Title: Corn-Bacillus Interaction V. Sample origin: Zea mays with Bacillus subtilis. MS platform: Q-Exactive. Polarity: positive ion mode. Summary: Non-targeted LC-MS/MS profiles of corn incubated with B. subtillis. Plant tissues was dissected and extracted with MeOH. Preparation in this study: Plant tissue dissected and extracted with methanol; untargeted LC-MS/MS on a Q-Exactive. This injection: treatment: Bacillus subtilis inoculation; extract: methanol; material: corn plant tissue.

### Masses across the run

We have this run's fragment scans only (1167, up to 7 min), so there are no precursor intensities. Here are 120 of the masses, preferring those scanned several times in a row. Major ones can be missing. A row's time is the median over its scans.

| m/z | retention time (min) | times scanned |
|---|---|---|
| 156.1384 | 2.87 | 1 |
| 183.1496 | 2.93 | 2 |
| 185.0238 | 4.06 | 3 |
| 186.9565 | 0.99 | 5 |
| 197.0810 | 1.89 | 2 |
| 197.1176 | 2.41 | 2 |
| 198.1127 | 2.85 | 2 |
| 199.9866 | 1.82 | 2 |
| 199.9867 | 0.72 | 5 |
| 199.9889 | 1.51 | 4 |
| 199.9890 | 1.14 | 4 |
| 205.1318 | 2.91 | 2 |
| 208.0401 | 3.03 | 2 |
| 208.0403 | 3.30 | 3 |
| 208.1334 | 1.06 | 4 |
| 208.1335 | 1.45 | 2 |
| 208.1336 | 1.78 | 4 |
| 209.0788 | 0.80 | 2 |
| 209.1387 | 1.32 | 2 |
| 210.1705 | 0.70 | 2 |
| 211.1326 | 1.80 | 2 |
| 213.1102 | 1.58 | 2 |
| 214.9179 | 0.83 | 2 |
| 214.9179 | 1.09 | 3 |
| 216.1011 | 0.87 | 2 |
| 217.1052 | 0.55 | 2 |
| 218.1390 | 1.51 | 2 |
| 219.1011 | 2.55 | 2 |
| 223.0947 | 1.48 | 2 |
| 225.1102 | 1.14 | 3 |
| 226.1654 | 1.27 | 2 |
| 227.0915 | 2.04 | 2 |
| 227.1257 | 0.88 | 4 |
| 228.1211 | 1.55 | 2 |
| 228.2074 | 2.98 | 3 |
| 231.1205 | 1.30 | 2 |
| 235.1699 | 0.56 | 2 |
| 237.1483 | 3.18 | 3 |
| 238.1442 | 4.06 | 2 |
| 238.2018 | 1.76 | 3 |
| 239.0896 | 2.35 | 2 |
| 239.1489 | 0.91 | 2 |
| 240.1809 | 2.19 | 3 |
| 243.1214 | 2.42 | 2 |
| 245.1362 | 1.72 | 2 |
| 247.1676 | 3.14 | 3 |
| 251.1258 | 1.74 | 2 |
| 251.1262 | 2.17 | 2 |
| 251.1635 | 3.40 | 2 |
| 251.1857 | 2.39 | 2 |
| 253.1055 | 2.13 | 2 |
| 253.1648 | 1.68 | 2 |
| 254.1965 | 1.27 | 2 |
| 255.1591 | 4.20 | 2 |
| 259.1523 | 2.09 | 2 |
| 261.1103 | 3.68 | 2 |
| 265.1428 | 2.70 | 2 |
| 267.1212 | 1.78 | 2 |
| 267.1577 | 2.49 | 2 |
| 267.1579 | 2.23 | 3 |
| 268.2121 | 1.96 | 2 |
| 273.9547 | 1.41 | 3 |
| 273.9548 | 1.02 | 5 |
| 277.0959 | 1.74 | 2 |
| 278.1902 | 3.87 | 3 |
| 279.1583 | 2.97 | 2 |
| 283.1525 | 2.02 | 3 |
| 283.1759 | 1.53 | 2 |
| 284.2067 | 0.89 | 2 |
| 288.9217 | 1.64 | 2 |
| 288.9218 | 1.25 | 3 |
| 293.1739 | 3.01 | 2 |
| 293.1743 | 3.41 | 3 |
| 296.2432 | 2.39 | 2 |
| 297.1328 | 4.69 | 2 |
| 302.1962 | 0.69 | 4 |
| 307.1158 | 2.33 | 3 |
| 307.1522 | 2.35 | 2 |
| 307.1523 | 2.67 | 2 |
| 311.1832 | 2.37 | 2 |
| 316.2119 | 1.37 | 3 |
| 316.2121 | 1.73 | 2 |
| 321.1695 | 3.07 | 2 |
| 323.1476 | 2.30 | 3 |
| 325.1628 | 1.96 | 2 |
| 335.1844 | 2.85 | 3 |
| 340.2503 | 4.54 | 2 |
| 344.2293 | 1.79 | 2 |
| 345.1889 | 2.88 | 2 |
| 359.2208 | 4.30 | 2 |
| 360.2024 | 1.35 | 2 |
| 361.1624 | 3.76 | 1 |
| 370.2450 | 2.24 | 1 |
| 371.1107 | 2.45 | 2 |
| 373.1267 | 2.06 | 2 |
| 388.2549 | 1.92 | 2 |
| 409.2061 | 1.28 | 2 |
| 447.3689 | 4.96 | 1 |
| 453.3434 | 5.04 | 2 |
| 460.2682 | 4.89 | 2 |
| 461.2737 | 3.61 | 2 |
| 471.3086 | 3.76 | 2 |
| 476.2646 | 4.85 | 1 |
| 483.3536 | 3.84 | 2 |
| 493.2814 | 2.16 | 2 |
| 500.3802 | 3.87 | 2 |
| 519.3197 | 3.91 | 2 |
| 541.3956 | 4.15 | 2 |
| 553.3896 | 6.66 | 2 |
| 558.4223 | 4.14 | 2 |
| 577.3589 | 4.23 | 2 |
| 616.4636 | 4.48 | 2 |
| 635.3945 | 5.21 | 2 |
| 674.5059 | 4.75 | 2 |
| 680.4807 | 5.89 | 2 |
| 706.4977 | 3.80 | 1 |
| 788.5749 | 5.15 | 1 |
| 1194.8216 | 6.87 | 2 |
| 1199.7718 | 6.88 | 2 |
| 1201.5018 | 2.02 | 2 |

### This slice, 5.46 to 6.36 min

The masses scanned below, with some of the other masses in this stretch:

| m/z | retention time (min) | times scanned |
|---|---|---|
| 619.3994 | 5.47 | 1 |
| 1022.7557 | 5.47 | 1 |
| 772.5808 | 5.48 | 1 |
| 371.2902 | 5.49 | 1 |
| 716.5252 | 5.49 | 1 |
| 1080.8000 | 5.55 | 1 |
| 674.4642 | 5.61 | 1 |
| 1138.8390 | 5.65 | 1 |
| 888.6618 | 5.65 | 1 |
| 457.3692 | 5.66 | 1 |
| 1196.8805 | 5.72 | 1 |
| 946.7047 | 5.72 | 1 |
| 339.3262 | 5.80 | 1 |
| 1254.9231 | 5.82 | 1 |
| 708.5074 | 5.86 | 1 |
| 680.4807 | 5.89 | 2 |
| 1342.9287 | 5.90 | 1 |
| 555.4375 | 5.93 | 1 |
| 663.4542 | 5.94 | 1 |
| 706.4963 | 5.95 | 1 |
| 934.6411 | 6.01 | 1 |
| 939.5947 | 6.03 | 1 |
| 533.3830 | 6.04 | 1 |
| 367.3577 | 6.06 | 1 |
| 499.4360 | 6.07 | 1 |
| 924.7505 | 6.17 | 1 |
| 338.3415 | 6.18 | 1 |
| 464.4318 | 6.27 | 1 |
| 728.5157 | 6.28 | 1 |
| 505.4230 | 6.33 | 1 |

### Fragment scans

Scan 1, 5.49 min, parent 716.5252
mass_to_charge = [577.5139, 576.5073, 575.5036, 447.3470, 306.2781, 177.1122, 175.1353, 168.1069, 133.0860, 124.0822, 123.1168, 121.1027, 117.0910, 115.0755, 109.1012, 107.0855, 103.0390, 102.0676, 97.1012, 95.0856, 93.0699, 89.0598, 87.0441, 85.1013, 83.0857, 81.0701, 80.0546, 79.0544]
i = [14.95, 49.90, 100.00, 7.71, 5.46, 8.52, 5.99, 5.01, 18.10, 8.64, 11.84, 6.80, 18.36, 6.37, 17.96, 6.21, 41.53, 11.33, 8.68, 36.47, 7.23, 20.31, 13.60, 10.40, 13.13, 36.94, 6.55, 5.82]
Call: PE 34:2, C39H74NO8P, [M+H]+; phosphatidylethanolamine by its class-specific fragments. Only the total of carbons and double bonds is known.
Peak formulas, by exact mass:
79.0544 = C6H7+
81.0701 = C6H9+
83.0857 = C6H11+
85.1013 = C6H13+
87.0441 = C4H7O2+
93.0699 = C7H9+
95.0856 = C7H11+
97.1012 = C7H13+
103.0390 = C4H7O3+
107.0855 = C8H11+
109.1012 = C8H13+
115.0755 = C6H11O2+
117.0910 = C6H13O2+
123.1168 = C9H15+
306.2781 = C20H36NO+
447.3470 = C28H47O4+
575.5036 = C37H67O4+

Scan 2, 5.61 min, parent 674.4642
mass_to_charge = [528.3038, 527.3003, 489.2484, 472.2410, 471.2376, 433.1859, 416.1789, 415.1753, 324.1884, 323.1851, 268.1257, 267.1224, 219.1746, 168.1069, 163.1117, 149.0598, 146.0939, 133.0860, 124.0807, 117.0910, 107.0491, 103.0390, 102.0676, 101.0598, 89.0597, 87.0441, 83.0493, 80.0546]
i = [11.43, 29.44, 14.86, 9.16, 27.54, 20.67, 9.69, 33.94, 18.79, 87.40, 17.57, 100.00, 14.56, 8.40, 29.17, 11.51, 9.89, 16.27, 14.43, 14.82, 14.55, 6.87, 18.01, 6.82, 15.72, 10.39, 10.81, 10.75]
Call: Likely CC(C)(C)c1cc(CCC(=O)OCC(CO)(CO)COC(=O)CCc2cc(C(C)(C)C)c(O)c(C(C)(C)C)c2)cc(C(C)(C)C)c1O (C39H60O8, [M+NH4]+). Estimated probability 0.74. Class: Benzene and substituted derivatives.
Candidates for C39H60O8 [M+NH4]+, with the chance of each:
CC(C)(C)c1cc(CCC(=O)OCC(CO)(CO)COC(=O)CCc2cc(C(C)(C)C)c(O)c(C(C)(C)C)c2)cc(C(C)(C)C)c1O: 74%
none of these: 26%
Peak formulas, by exact mass:
83.0493 = C5H7O+
87.0441 = C4H7O2+
101.0598 = C5H9O2+
103.0390 = C4H7O3+
107.0491 = C7H7O+ hydroxybenzyl
117.0910 = C6H13O2+
149.0598 = C9H9O2+
163.1117 = C11H15O+
219.1746 = C15H23O+ (*Cc1cc(C(C)(C)C)c(O)c(C(C)(C)C)c1)
267.1224 = C14H19O5+
323.1851 = C18H27O5+
433.1859 = C23H29O8+
489.2484 = C27H37O8+

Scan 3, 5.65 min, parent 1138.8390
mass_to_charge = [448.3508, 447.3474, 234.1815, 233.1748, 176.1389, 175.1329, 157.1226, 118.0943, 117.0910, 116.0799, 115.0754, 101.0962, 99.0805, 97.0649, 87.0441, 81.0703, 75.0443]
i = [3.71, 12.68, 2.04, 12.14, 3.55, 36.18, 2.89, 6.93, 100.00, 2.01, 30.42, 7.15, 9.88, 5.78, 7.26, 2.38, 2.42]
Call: Tentatively CC(O)COC(C)COC(C)COC(C)COC(C)COC(C)COC(C)COC(C)COC(C)COC(C)COC(C)COC(C)COC(C)COC(C)COC(C)COC(C)COC(C)COC(C)COC(C)CO (C57H116O20, [M+NH4]+). Estimated probability 0.62.
Candidates for C57H116O20 [M+NH4]+, with the chance of each:
CC(O)COC(C)COC(C)COC(C)COC(C)COC(C)COC(C)COC(C)COC(C)COC(C)COC(C)COC(C)COC(C)COC(C)COC(C)COC(C)COC(C)COC(C)COC(C)CO: 62%
none of these: 38%
Peak formulas, by exact mass:
87.0441 = C4H7O2+
97.0649 = C6H9O+
99.0805 = C6H11O+
101.0962 = C6H13O+
115.0754 = C6H11O2+
117.0910 = C6H13O2+
175.1329 = C9H19O3+
233.1748 = C12H25O4+
447.3474 = C28H47O4+

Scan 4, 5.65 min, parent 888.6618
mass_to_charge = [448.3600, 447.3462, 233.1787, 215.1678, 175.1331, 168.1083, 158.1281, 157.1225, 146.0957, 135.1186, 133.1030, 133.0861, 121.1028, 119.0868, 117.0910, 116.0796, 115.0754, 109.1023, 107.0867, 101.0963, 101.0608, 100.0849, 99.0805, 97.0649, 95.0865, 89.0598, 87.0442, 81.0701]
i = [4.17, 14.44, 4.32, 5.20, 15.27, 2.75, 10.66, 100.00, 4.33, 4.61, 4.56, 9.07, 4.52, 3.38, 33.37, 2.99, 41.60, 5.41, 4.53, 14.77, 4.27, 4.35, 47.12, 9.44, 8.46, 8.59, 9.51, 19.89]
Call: Fragments with one fitting formula: 109.1023 C8H13+, 95.0865 C7H11+, 89.0598 C4H9O2+, 87.0442 C4H7O2+, 81.0701 C6H9+.

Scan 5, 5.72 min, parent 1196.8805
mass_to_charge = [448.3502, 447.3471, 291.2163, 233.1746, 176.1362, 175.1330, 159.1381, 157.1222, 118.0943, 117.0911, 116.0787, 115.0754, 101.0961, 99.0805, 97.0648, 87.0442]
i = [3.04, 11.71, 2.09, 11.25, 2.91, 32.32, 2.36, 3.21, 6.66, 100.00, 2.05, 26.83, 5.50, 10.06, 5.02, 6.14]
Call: Tentatively CC(O)COC(C)COC(C)COC(C)COC(C)COC(C)COC(C)COC(C)COC(C)COC(C)COC(C)COC(C)COC(C)COC(C)COC(C)COC(C)COC(C)COC(C)COC(C)COC(C)CO (C60H122O21, [M+NH4]+). Estimated probability 0.66.
Candidates for C60H122O21 [M+NH4]+, with the chance of each:
CC(O)COC(C)COC(C)COC(C)COC(C)COC(C)COC(C)COC(C)COC(C)COC(C)COC(C)COC(C)COC(C)COC(C)COC(C)COC(C)COC(C)COC(C)COC(C)COC(C)CO: 66%
none of these: 34%
Peak formulas, by exact mass:
87.0442 = C4H7O2+
97.0648 = C6H9O+
99.0805 = C6H11O+
101.0961 = C6H13O+
115.0754 = C6H11O2+
117.0911 = C6H13O2+
175.1330 = C9H19O3+
233.1746 = C12H25O4+
447.3471 = C28H47O4+

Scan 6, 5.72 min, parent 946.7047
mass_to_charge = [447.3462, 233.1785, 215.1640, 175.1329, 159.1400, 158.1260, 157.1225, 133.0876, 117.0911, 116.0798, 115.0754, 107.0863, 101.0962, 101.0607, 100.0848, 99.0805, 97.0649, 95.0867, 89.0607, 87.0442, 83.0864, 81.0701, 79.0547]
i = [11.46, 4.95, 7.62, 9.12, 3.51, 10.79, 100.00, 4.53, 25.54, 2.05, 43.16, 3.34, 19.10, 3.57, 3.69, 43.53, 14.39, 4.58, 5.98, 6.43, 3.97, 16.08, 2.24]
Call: Tentative composition C48H100NO16+. Estimated probability 0.57.
Candidates for C48H96O16 [M+NH4]+, with the chance of each:
C=CCOCC(C)OCC(C)OCC(C)OCC(C)OCC(C)OCC(C)OCC(C)OCC(C)OCC(C)OCC(C)OCC(C)OCC(C)OCC(C)OCC(C)OCC(C)O (in silico): 10%
C=CCOC(C)COC(C)COC(C)COC(C)COC(C)COC(C)COC(C)COC(C)COC(C)COC(C)COC(C)COC(C)COC(C)COC(C)COC(C)CO (in silico): 4%
none of these: 86%
Peak formulas, by exact mass:
81.0701 = C6H9+
87.0442 = C4H7O2+
89.0607 = C4H9O2+
95.0867 = C7H11+
97.0649 = C6H9O+
99.0805 = C6H11O+
101.0962 = C6H13O+
115.0754 = C6H11O2+
117.0911 = C6H13O2+
157.1225 = C9H17O2+
175.1329 = C9H19O3+
215.1640 = C12H23O3+
447.3462 = C28H47O4+

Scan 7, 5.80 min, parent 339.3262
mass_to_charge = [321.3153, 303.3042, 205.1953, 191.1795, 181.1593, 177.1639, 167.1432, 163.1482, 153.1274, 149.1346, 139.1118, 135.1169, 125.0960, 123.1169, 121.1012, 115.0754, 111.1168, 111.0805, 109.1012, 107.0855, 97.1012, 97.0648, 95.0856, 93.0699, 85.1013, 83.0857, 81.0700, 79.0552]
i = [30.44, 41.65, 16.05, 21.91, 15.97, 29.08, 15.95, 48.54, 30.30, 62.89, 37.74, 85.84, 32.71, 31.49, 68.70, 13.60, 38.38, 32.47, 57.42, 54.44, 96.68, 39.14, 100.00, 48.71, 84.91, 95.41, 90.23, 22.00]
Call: Tentatively the lipid FA 18:1 ester of butanol (C22H42O2, [M+H]+). Estimated probability 0.65.
Peak formulas, by exact mass:
79.0552 = C6H7+
81.0700 = C6H9+
83.0857 = C6H11+
85.1013 = C6H13+
93.0699 = C7H9+
95.0856 = C7H11+
97.0648 = C6H9O+
97.1012 = C7H13+
107.0855 = C8H11+
109.1012 = C8H13+
111.0805 = C7H11O+
111.1168 = C8H15+
115.0754 = C6H11O2+
121.1012 = C9H13+
123.1169 = C9H15+
125.0960 = C8H13O+
135.1169 = C10H15+
139.1118 = C9H15O+
153.1274 = C10H17O+
163.1482 = C12H19+
167.1432 = C11H19O+
177.1639 = C13H21+
181.1593 = C12H21O+
303.3042 = C22H39+ loss of 2 H2O
321.3153 = C22H41O+ loss of H2O

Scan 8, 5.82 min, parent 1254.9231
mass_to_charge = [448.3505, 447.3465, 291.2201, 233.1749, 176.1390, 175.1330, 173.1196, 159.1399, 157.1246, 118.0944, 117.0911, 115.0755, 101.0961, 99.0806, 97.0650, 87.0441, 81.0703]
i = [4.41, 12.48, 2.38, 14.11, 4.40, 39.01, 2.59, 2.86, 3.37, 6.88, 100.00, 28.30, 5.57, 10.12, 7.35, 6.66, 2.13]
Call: Likely CC(O)COC(C)COC(C)COC(C)COC(C)COC(C)COC(C)COC(C)COC(C)COC(C)COC(C)COC(C)COC(C)COC(C)COC(C)COC(C)COC(C)COC(C)COC(C)COC(C)COC(C)CO (C63H128O22, [M+NH4]+). Estimated probability 0.76.
Candidates for C63H128O22 [M+NH4]+, with the chance of each:
CC(O)COC(C)COC(C)COC(C)COC(C)COC(C)COC(C)COC(C)COC(C)COC(C)COC(C)COC(C)COC(C)COC(C)COC(C)COC(C)COC(C)COC(C)COC(C)COC(C)COC(C)CO: 76%
none of these: 24%
Peak formulas, by exact mass:
87.0441 = C4H7O2+
97.0650 = C6H9O+
99.0806 = C6H11O+
101.0961 = C6H13O+
115.0755 = C6H11O2+
117.0911 = C6H13O2+
175.1330 = C9H19O3+
233.1749 = C12H25O4+
447.3465 = C28H47O4+

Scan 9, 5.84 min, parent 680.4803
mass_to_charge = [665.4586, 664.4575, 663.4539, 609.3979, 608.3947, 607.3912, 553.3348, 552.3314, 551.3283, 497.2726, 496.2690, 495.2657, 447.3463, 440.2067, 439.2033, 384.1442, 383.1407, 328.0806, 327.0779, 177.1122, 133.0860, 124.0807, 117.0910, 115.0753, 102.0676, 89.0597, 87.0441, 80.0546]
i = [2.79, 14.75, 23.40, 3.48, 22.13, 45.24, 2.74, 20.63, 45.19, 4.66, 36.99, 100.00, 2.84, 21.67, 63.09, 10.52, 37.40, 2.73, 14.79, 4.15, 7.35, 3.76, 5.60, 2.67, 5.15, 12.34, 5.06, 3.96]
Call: Likely Tris(2,4-di-tert-butylphenyl)phosphate, CC(C)(C)c1ccc(OP(=O)(Oc2ccc(C(C)(C)C)cc2C(C)(C)C)Oc2ccc(C(C)(C)C)cc2C(C)(C)C)c(C(C)(C)C)c1 (C42H63O4P, [M+NH4]+). Estimated probability 0.84. Class: Organic phosphoric acids and derivatives.
Candidates for C42H63O4P [M+NH4]+, with the chance of each:
Tris(2,4-di-tert-butylphenyl)phosphate, CC(C)(C)c1ccc(OP(=O)(Oc2ccc(C(C)(C)C)cc2C(C)(C)C)Oc2ccc(C(C)(C)C)cc2C(C)(C)C)c(C(C)(C)C)c1: 84%
none of these: 16%
Peak formulas, by exact mass:
327.0779 = C18H16O4P+
383.1407 = C22H24O4P+
439.2033 = C26H32O4P+
495.2657 = C30H40O4P+
551.3283 = C34H48O4P+
607.3912 = C38H56O4P+ loss of C4H11N
663.4539 = C42H64O4P+ loss of NH3
664.4575 = C42H65O4P+•

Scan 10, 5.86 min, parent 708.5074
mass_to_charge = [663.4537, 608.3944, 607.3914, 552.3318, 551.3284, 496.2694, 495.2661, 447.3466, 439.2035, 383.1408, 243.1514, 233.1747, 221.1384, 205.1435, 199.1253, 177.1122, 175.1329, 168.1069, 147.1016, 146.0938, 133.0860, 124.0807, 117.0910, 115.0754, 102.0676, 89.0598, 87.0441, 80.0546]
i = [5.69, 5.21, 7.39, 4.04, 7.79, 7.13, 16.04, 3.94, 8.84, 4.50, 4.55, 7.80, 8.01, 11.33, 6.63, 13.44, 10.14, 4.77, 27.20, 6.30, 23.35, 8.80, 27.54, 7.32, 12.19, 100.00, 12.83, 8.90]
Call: Fragments with one fitting formula: 89.0598 C4H9O2+, 87.0441 C4H7O2+. Commonly read as 89.0598 (polyethylene glycol unit), though other structures fit.

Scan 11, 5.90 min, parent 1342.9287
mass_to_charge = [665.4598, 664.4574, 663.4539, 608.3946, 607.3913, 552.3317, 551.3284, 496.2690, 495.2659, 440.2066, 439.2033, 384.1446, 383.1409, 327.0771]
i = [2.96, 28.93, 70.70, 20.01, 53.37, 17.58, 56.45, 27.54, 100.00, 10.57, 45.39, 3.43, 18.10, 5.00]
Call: Appears at about the same time as scan 9, and together they fit one molecule, C42H63O4P, as [M+NH4]+ there and [2M+NH4]+ here. That would make the ion C84H130NO8P2+.

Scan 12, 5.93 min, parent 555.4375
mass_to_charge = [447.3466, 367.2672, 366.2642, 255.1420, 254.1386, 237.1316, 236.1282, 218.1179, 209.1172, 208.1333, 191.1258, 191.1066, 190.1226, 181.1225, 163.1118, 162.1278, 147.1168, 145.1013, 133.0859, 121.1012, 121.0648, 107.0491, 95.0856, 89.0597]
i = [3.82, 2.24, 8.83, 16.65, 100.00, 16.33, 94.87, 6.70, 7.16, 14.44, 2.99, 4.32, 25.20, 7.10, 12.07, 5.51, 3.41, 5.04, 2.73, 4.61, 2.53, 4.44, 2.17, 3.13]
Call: Tentative composition C31H59N2O6+. Estimated probability 0.57.
Peak formulas, by exact mass:
107.0491 = C7H7O+
121.1012 = C9H13+
145.1013 = C11H13+
162.1278 = C11H16N+
163.1118 = C11H15O+
181.1225 = C11H17O2+
190.1226 = C12H16NO+
191.1066 = C12H15O2+
208.1333 = C12H18NO2+
209.1172 = C12H17O3+
218.1179 = C13H16NO2+
236.1282 = C13H18NO3+
254.1386 = C13H20NO4+
366.2642 = C21H36NO4+

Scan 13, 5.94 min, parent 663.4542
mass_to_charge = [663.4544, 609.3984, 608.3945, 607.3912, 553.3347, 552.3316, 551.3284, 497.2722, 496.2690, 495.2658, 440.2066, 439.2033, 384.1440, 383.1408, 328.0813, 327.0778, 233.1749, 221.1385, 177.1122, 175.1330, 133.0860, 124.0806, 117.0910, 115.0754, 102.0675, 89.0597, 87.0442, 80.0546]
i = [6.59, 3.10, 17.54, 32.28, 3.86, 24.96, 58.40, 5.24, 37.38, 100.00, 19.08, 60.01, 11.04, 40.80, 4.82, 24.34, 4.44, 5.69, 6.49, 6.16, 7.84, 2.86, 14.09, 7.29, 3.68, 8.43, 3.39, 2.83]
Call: Elutes with scan 9, and together they fit one molecule, C42H63O4P, as [M+NH4]+ there and [M+H]+ here. Level 2: Tris(2,4-di-tert-butylphenyl)phosphate | C42H63O4P | [M+H]+ | CC(C)(C)c1ccc(OP(=O)(Oc2ccc(C(C)(C)C)cc2C(C)(C)C)Oc2ccc(C(C)(C)C)cc2C(C)(C)C)c(C(C)(C)C)c1 Stereochemistry is not determined. Compound class: Organic acids and derivatives > Organic phosphoric acids and derivatives.
Peak formulas, by exact mass:
327.0778 = C18H16O4P+
383.1408 = C22H24O4P+
439.2033 = C26H32O4P+
495.2658 = C30H40O4P+
551.3284 = C34H48O4P+
607.3912 = C38H56O4P+ loss of C4H8
663.4544 = C42H64O4P+ (precursor)

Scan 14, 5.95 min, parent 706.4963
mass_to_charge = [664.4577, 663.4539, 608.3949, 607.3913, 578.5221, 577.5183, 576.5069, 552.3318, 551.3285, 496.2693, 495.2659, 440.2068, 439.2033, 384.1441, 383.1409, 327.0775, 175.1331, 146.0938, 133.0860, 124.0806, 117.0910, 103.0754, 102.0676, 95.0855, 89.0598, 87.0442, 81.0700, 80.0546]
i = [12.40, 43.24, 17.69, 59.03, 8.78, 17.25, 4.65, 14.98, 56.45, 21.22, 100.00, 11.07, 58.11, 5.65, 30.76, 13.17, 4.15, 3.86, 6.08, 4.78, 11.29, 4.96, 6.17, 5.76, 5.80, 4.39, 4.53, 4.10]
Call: Formula candidates: C37H74NO7P2+, score 0.15. Fragments with one fitting formula: 95.0855 C7H11+, 89.0598 C4H9O2+.

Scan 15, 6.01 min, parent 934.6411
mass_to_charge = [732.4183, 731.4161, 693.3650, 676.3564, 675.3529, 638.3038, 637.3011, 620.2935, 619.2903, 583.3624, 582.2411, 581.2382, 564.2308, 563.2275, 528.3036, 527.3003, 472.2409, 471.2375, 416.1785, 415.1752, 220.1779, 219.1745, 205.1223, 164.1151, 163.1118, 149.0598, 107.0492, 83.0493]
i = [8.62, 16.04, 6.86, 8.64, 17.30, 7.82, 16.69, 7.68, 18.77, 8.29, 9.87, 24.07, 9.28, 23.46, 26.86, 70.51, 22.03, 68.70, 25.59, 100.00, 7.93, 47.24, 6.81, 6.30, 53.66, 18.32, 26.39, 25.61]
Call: Likely CC(C)(C)c1cc(CCC(=O)OCC(CO)(COC(=O)CCc2cc(C(C)(C)C)c(O)c(C(C)(C)C)c2)COC(=O)CCc2cc(C(C)(C)C)c(O)c(C(C)(C)C)c2)cc(C(C)(C)C)c1O (C56H84O10, [M+NH4]+). Estimated probability 0.75.
Candidates for C56H84O10 [M+NH4]+, with the chance of each:
CC(C)(C)c1cc(CCC(=O)OCC(CO)(COC(=O)CCc2cc(C(C)(C)C)c(O)c(C(C)(C)C)c2)COC(=O)CCc2cc(C(C)(C)C)c(O)c(C(C)(C)C)c2)cc(C(C)(C)C)c1O: 75%
none of these: 25%
Peak formulas, by exact mass:
83.0493 = C5H7O+
107.0492 = C7H7O+ hydroxybenzyl
149.0598 = C9H9O2+
163.1118 = C11H15O+
205.1223 = C13H17O2+
219.1745 = C15H23O+ (*Cc1cc(C(C)(C)C)c(O)c(C(C)(C)C)c1)
415.1752 = C23H27O7+
471.2375 = C27H35O7+
527.3003 = C31H43O7+
581.2382 = C32H37O10+
583.3624 = C35H51O7+
637.3011 = C36H45O10+
693.3650 = C40H53O10+

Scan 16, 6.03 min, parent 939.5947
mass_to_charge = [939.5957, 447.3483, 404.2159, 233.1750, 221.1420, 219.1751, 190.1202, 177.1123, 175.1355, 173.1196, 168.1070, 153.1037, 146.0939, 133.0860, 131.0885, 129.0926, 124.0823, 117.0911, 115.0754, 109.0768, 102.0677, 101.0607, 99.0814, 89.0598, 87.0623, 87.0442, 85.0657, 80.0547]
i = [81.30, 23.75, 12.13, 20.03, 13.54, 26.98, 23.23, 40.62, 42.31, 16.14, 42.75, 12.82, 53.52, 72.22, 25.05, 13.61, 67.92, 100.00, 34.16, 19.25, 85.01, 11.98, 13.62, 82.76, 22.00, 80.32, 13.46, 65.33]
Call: Elutes with scan 15, and the two masses fit one molecule, C56H84O10, as [M+NH4]+ there and [M+Na]+ here. So this ion is probably C56H84NaO10+.
Candidates for C56H84O10 [M+Na]+, with the chance of each:
CC(C)(C)c1cc(CCC(=O)OCC(CO)(COC(=O)CCc2cc(C(C)(C)C)c(O)c(C(C)(C)C)c2)COC(=O)CCc2cc(C(C)(C)C)c(O)c(C(C)(C)C)c2)cc(C(C)(C)C)c1O: 36%
none of these: 64%
Peak formulas, by exact mass:
85.0657 = C5H9O+
87.0442 = C4H7O2+
99.0814 = C6H11O+
101.0607 = C5H9O2+
115.0754 = C6H11O2+
117.0911 = C6H13O2+
219.1751 = C15H23O+
233.1750 = C12H25O4+
447.3483 = C28H47O4+
939.5957 = C56H84NaO10+ (precursor)

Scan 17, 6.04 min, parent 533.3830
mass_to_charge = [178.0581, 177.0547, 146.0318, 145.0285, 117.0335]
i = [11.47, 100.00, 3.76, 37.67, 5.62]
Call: Likely COc1cc(C=CC(=O)OCCCCCCCCCCCCCCCCCCCCCC(=O)O)ccc1O or a close isomer (C32H52O6, [M+H]+). Estimated probability 0.71. Class: Cinnamic acids and derivatives.
Peak formulas, by exact mass:
117.0335 = C8H5O+
145.0285 = C9H5O2+
177.0547 = C10H9O3+

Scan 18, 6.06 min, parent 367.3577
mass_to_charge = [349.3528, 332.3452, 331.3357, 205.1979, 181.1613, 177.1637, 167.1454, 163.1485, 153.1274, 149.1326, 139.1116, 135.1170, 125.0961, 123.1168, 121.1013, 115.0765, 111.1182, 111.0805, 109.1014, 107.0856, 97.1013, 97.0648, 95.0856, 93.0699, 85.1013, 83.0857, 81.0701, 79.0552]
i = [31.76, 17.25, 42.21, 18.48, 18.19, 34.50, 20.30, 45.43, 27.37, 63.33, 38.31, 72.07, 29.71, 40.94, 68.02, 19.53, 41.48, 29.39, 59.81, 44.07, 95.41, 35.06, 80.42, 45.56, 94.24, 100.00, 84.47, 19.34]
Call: Tentatively the lipid FA 24:1 (C24H46O2, [M+H]+). Estimated probability 0.54.
Peak formulas, by exact mass:
79.0552 = C6H7+
81.0701 = C6H9+
83.0857 = C6H11+
85.1013 = C6H13+
93.0699 = C7H9+
95.0856 = C7H11+
97.0648 = C6H9O+
97.1013 = C7H13+
107.0856 = C8H11+
109.1014 = C8H13+
111.0805 = C7H11O+
115.0765 = C6H11O2+
121.1013 = C9H13+
123.1168 = C9H15+
125.0961 = C8H13O+
135.1170 = C10H15+
139.1116 = C9H15O+
149.1326 = C11H17+
153.1274 = C10H17O+
163.1485 = C12H19+
177.1637 = C13H21+
331.3357 = C24H43+ loss of 2 H2O

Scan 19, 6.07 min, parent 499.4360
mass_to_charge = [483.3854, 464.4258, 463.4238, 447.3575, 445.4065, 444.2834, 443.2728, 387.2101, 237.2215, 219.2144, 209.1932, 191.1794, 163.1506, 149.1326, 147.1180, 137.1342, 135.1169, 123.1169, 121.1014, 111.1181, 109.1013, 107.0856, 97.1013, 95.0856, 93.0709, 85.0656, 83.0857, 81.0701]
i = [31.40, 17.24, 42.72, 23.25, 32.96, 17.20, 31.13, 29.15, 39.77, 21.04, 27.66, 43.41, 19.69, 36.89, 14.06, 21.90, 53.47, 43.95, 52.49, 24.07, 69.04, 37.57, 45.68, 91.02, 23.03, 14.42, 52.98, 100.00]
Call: Likely formula C30H58O5 ([M+H]+, ion C30H59O5+). Estimated probability 0.80.
Peak formulas, by exact mass:
81.0701 = C6H9+
83.0857 = C6H11+
85.0656 = C5H9O+
93.0709 = C7H9+
95.0856 = C7H11+
97.1013 = C7H13+
107.0856 = C8H11+
109.1013 = C8H13+
111.1181 = C8H15+
121.1014 = C9H13+
123.1169 = C9H15+
135.1169 = C10H15+
147.1180 = C11H15+
149.1326 = C11H17+
191.1794 = C14H23+
237.2215 = C16H29O+
445.4065 = C30H53O2+ loss of 3 H2O

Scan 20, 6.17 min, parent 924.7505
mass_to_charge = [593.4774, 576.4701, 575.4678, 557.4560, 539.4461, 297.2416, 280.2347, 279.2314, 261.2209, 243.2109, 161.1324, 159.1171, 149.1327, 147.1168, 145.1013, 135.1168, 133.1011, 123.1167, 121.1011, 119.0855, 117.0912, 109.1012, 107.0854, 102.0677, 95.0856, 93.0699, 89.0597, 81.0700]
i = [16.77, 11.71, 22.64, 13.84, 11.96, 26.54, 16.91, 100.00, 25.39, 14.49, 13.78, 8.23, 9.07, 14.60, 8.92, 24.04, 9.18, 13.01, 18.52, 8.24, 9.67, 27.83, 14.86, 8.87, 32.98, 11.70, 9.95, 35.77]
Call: Tentative composition C54H102NO10+.
Peak formulas, by exact mass:
81.0700 = C6H9+
93.0699 = C7H9+
95.0856 = C7H11+
107.0854 = C8H11+
109.1012 = C8H13+
117.0912 = C6H13O2+
119.0855 = C9H11+
121.1011 = C9H13+
123.1167 = C9H15+
133.1011 = C10H13+
135.1168 = C10H15+
145.1013 = C11H13+
147.1168 = C11H15+
149.1327 = C11H17+
159.1171 = C12H15+
161.1324 = C12H17+
243.2109 = C18H27+
261.2209 = C18H29O+
279.2314 = C18H31O2+
297.2416 = C18H33O3+
575.4678 = C36H63O5+
593.4774 = C36H65O6+

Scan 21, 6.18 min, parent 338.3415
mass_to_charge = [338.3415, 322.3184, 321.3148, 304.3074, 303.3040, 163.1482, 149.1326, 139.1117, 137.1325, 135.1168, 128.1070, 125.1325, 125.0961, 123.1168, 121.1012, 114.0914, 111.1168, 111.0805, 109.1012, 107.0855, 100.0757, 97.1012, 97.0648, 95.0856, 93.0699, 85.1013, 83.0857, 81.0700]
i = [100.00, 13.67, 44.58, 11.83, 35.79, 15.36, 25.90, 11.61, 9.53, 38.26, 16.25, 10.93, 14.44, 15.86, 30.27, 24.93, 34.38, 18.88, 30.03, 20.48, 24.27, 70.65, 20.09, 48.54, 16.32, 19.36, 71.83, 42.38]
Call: Likely formula C22H43NO ([M+H]+, ion C22H44NO+). Estimated probability 0.98. Class: Fatty Acyls.
Peak formulas, by exact mass:
81.0700 = C6H9+
83.0857 = C6H11+
85.1013 = C6H13+
93.0699 = C7H9+
95.0856 = C7H11+
97.0648 = C6H9O+
97.1012 = C7H13+
100.0757 = C5H10NO+
107.0855 = C8H11+
109.1012 = C8H13+
111.0805 = C7H11O+
111.1168 = C8H15+
114.0914 = C6H12NO+
121.1012 = C9H13+
123.1168 = C9H15+
125.0961 = C8H13O+
125.1325 = C9H17+
128.1070 = C7H14NO+
135.1168 = C10H15+
137.1325 = C10H17+
139.1117 = C9H15O+
149.1326 = C11H17+
163.1482 = C12H19+
303.3040 = C22H39+ loss of H2O + NH3
321.3148 = C22H41O+ loss of NH3
338.3415 = C22H44NO+ (precursor)

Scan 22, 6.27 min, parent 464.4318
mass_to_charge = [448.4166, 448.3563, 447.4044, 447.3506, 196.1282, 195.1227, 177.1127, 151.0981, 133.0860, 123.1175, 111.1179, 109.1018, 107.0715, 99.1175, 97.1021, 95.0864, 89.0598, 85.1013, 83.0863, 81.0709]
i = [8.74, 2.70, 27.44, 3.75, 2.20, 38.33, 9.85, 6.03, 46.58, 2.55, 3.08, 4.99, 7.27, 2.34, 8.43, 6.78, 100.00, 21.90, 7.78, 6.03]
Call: [M+NH4]+ of C26H54O5; a weak lead is 2-[2-[2-(2-octadecoxyethoxy)ethoxy]ethoxy]ethanol, CCCCCCCCCCCCCCCCCCOCCOCCOCCOCCO or something close to it. Estimated probability 0.69. Class: Organooxygen compounds.
Peak formulas, by exact mass:
81.0709 = C6H9+
83.0863 = C6H11+
85.1013 = C6H13+
95.0864 = C7H11+
97.1021 = C7H13+
107.0715 = C4H11O3+
109.1018 = C8H13+
195.1227 = C8H19O5+
447.4044 = C26H55O5+ loss of NH3

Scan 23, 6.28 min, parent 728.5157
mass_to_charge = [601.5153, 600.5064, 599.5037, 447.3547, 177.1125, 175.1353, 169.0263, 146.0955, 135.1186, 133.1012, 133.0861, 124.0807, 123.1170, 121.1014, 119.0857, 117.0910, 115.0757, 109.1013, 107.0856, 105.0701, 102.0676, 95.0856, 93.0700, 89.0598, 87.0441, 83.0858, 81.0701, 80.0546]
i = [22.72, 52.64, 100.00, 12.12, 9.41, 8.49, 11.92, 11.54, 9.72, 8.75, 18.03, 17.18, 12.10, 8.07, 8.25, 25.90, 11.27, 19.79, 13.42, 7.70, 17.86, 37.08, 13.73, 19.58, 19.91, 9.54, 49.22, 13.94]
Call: Tentative composition C38H76NNaO8P+. This ion alone may not settle the call. Estimated probability 0.59.
Peak formulas, by exact mass:
81.0701 = C6H9+
83.0858 = C6H11+
87.0441 = C4H7O2+
93.0700 = C7H9+
95.0856 = C7H11+
105.0701 = C8H9+
107.0856 = C8H11+
109.1013 = C8H13+
115.0757 = C6H11O2+
117.0910 = C6H13O2+
119.0857 = C9H11+
121.1014 = C9H13+
123.1170 = C9H15+
133.1012 = C10H13+
146.0955 = C10H12N+
600.5064 = C33H72NNaO4P+
601.5153 = C37H70NaO4+

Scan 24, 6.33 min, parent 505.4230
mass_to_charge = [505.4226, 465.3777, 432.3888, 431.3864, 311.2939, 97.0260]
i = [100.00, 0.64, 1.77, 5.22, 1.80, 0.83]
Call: Likely formula C30H58O4 ([M+Na]+, ion C30H58NaO4+). This ion alone may not settle the call. Estimated probability 0.75.
Peak formulas, by exact mass:
97.0260 = C3H6NaO2+
311.2939 = C20H39O2+
505.4226 = C30H58NaO4+ (precursor)

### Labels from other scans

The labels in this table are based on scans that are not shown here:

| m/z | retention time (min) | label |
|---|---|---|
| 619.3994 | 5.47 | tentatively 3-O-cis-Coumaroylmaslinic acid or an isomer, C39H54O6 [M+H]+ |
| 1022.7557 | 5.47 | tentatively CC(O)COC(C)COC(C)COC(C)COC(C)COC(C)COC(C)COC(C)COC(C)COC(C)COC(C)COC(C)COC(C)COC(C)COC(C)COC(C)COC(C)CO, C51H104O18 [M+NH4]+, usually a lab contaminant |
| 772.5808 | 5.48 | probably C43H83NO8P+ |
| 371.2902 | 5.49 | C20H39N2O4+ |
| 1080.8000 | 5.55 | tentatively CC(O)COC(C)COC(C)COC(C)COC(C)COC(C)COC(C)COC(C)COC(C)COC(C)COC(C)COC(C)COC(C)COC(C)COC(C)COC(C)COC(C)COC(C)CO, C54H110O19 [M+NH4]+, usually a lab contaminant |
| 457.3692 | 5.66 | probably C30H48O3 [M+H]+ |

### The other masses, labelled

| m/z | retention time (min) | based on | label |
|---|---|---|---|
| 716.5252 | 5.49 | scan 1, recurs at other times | PE 34:2, C39H74NO8P [M+H]+ (perhaps background, or a peak's tail) |
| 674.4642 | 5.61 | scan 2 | likely CC(C)(C)c1cc(CCC(=O)OCC(CO)(CO)COC(=O)CCc2cc(C(C)(C)C)c(O)c(C(C)(C)C)c2)cc(C(C)(C)C)c1O, C39H60O8 [M+NH4]+, usually a lab contaminant |
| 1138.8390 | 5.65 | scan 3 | tentatively CC(O)COC(C)COC(C)COC(C)COC(C)COC(C)COC(C)COC(C)COC(C)COC(C)COC(C)COC(C)COC(C)COC(C)COC(C)COC(C)COC(C)COC(C)COC(C)CO, C57H116O20 [M+NH4]+, usually a lab contaminant |
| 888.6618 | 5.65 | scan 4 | not assigned |
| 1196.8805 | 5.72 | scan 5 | tentatively CC(O)COC(C)COC(C)COC(C)COC(C)COC(C)COC(C)COC(C)COC(C)COC(C)COC(C)COC(C)COC(C)COC(C)COC(C)COC(C)COC(C)COC(C)COC(C)COC(C)CO, C60H122O21 [M+NH4]+, usually a lab contaminant |
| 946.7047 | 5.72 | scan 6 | tentatively C48H100NO16+ |
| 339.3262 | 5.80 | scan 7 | tentatively FA 18:1 ester of butanol, C22H42O2 [M+H]+ |
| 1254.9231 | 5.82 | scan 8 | likely CC(O)COC(C)COC(C)COC(C)COC(C)COC(C)COC(C)COC(C)COC(C)COC(C)COC(C)COC(C)COC(C)COC(C)COC(C)COC(C)COC(C)COC(C)COC(C)COC(C)COC(C)CO, C63H128O22 [M+NH4]+, usually a lab contaminant |
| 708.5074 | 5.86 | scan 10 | not assigned |
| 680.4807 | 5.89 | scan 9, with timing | probably [M+NH4]+ of the molecule that gives 663.4542 (putatively Tris(2,4-di-tert-butylphenyl)phosphate), usually a lab contaminant |
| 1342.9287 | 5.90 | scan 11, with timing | probably [2M+NH4]+ of the molecule that gives 663.4542 (putatively Tris(2,4-di-tert-butylphenyl)phosphate), usually a lab contaminant |
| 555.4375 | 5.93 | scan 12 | tentatively C31H59N2O6+ |
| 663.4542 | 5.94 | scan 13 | putatively Tris(2,4-di-tert-butylphenyl)phosphate, C42H63O4P [M+H]+, usually a lab contaminant |
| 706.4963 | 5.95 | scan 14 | not assigned |
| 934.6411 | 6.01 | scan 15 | likely CC(C)(C)c1cc(CCC(=O)OCC(CO)(COC(=O)CCc2cc(C(C)(C)C)c(O)c(C(C)(C)C)c2)COC(=O)CCc2cc(C(C)(C)C)c(O)c(C(C)(C)C)c2)cc(C(C)(C)C)c1O, C56H84O10 [M+NH4]+, usually a lab contaminant |
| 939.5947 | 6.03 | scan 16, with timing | probably [M+Na]+ of the molecule that gives 934.6411 (C56H84O10), usually a lab contaminant |
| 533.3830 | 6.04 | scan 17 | likely COc1cc(C=CC(=O)OCCCCCCCCCCCCCCCCCCCCCC(=O)O)ccc1O or an isomer, C32H52O6 [M+H]+ |
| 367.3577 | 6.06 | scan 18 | tentatively FA 24:1, C24H46O2 [M+H]+ |
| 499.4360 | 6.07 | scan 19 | probably C30H58O5 [M+H]+ |
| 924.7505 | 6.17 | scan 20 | tentatively C54H102NO10+ |
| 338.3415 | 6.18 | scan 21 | probably C22H43NO [M+H]+ |
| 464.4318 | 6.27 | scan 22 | tentatively 2-[2-[2-(2-octadecoxyethoxy)ethoxy]ethoxy]ethanol or an isomer, C26H54O5 [M+NH4]+, usually a lab contaminant |
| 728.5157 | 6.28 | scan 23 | tentatively C38H76NNaO8P+ |
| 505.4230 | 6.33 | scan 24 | probably C30H58O4 [M+Na]+ |

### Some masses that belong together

- At 5.94 min, 3 masses probably come from one molecule, putatively Tris(2,4-di-tert-butylphenyl)phosphate (C42H63O4P), usually a lab contaminant: 663.4542 [M+H]+, 680.4807 [M+NH4]+ and 1342.9287 [2M+NH4]+.
- At 6.01 min, 2 masses probably come from one molecule, likely CC(C)(C)c1cc(CCC(=O)OCC(CO)(COC(=O)CCc2cc(C(C)(C)C)c(O)c(C(C)(C)C)c2)COC(=O)CCc2cc(C(C)(C)C)c(O)c(C(C)(C)C)c2)cc(C(C)(C)C)c1O (C56H84O10), usually a lab contaminant: 934.6411 [M+NH4]+ and 939.5947 [M+Na]+.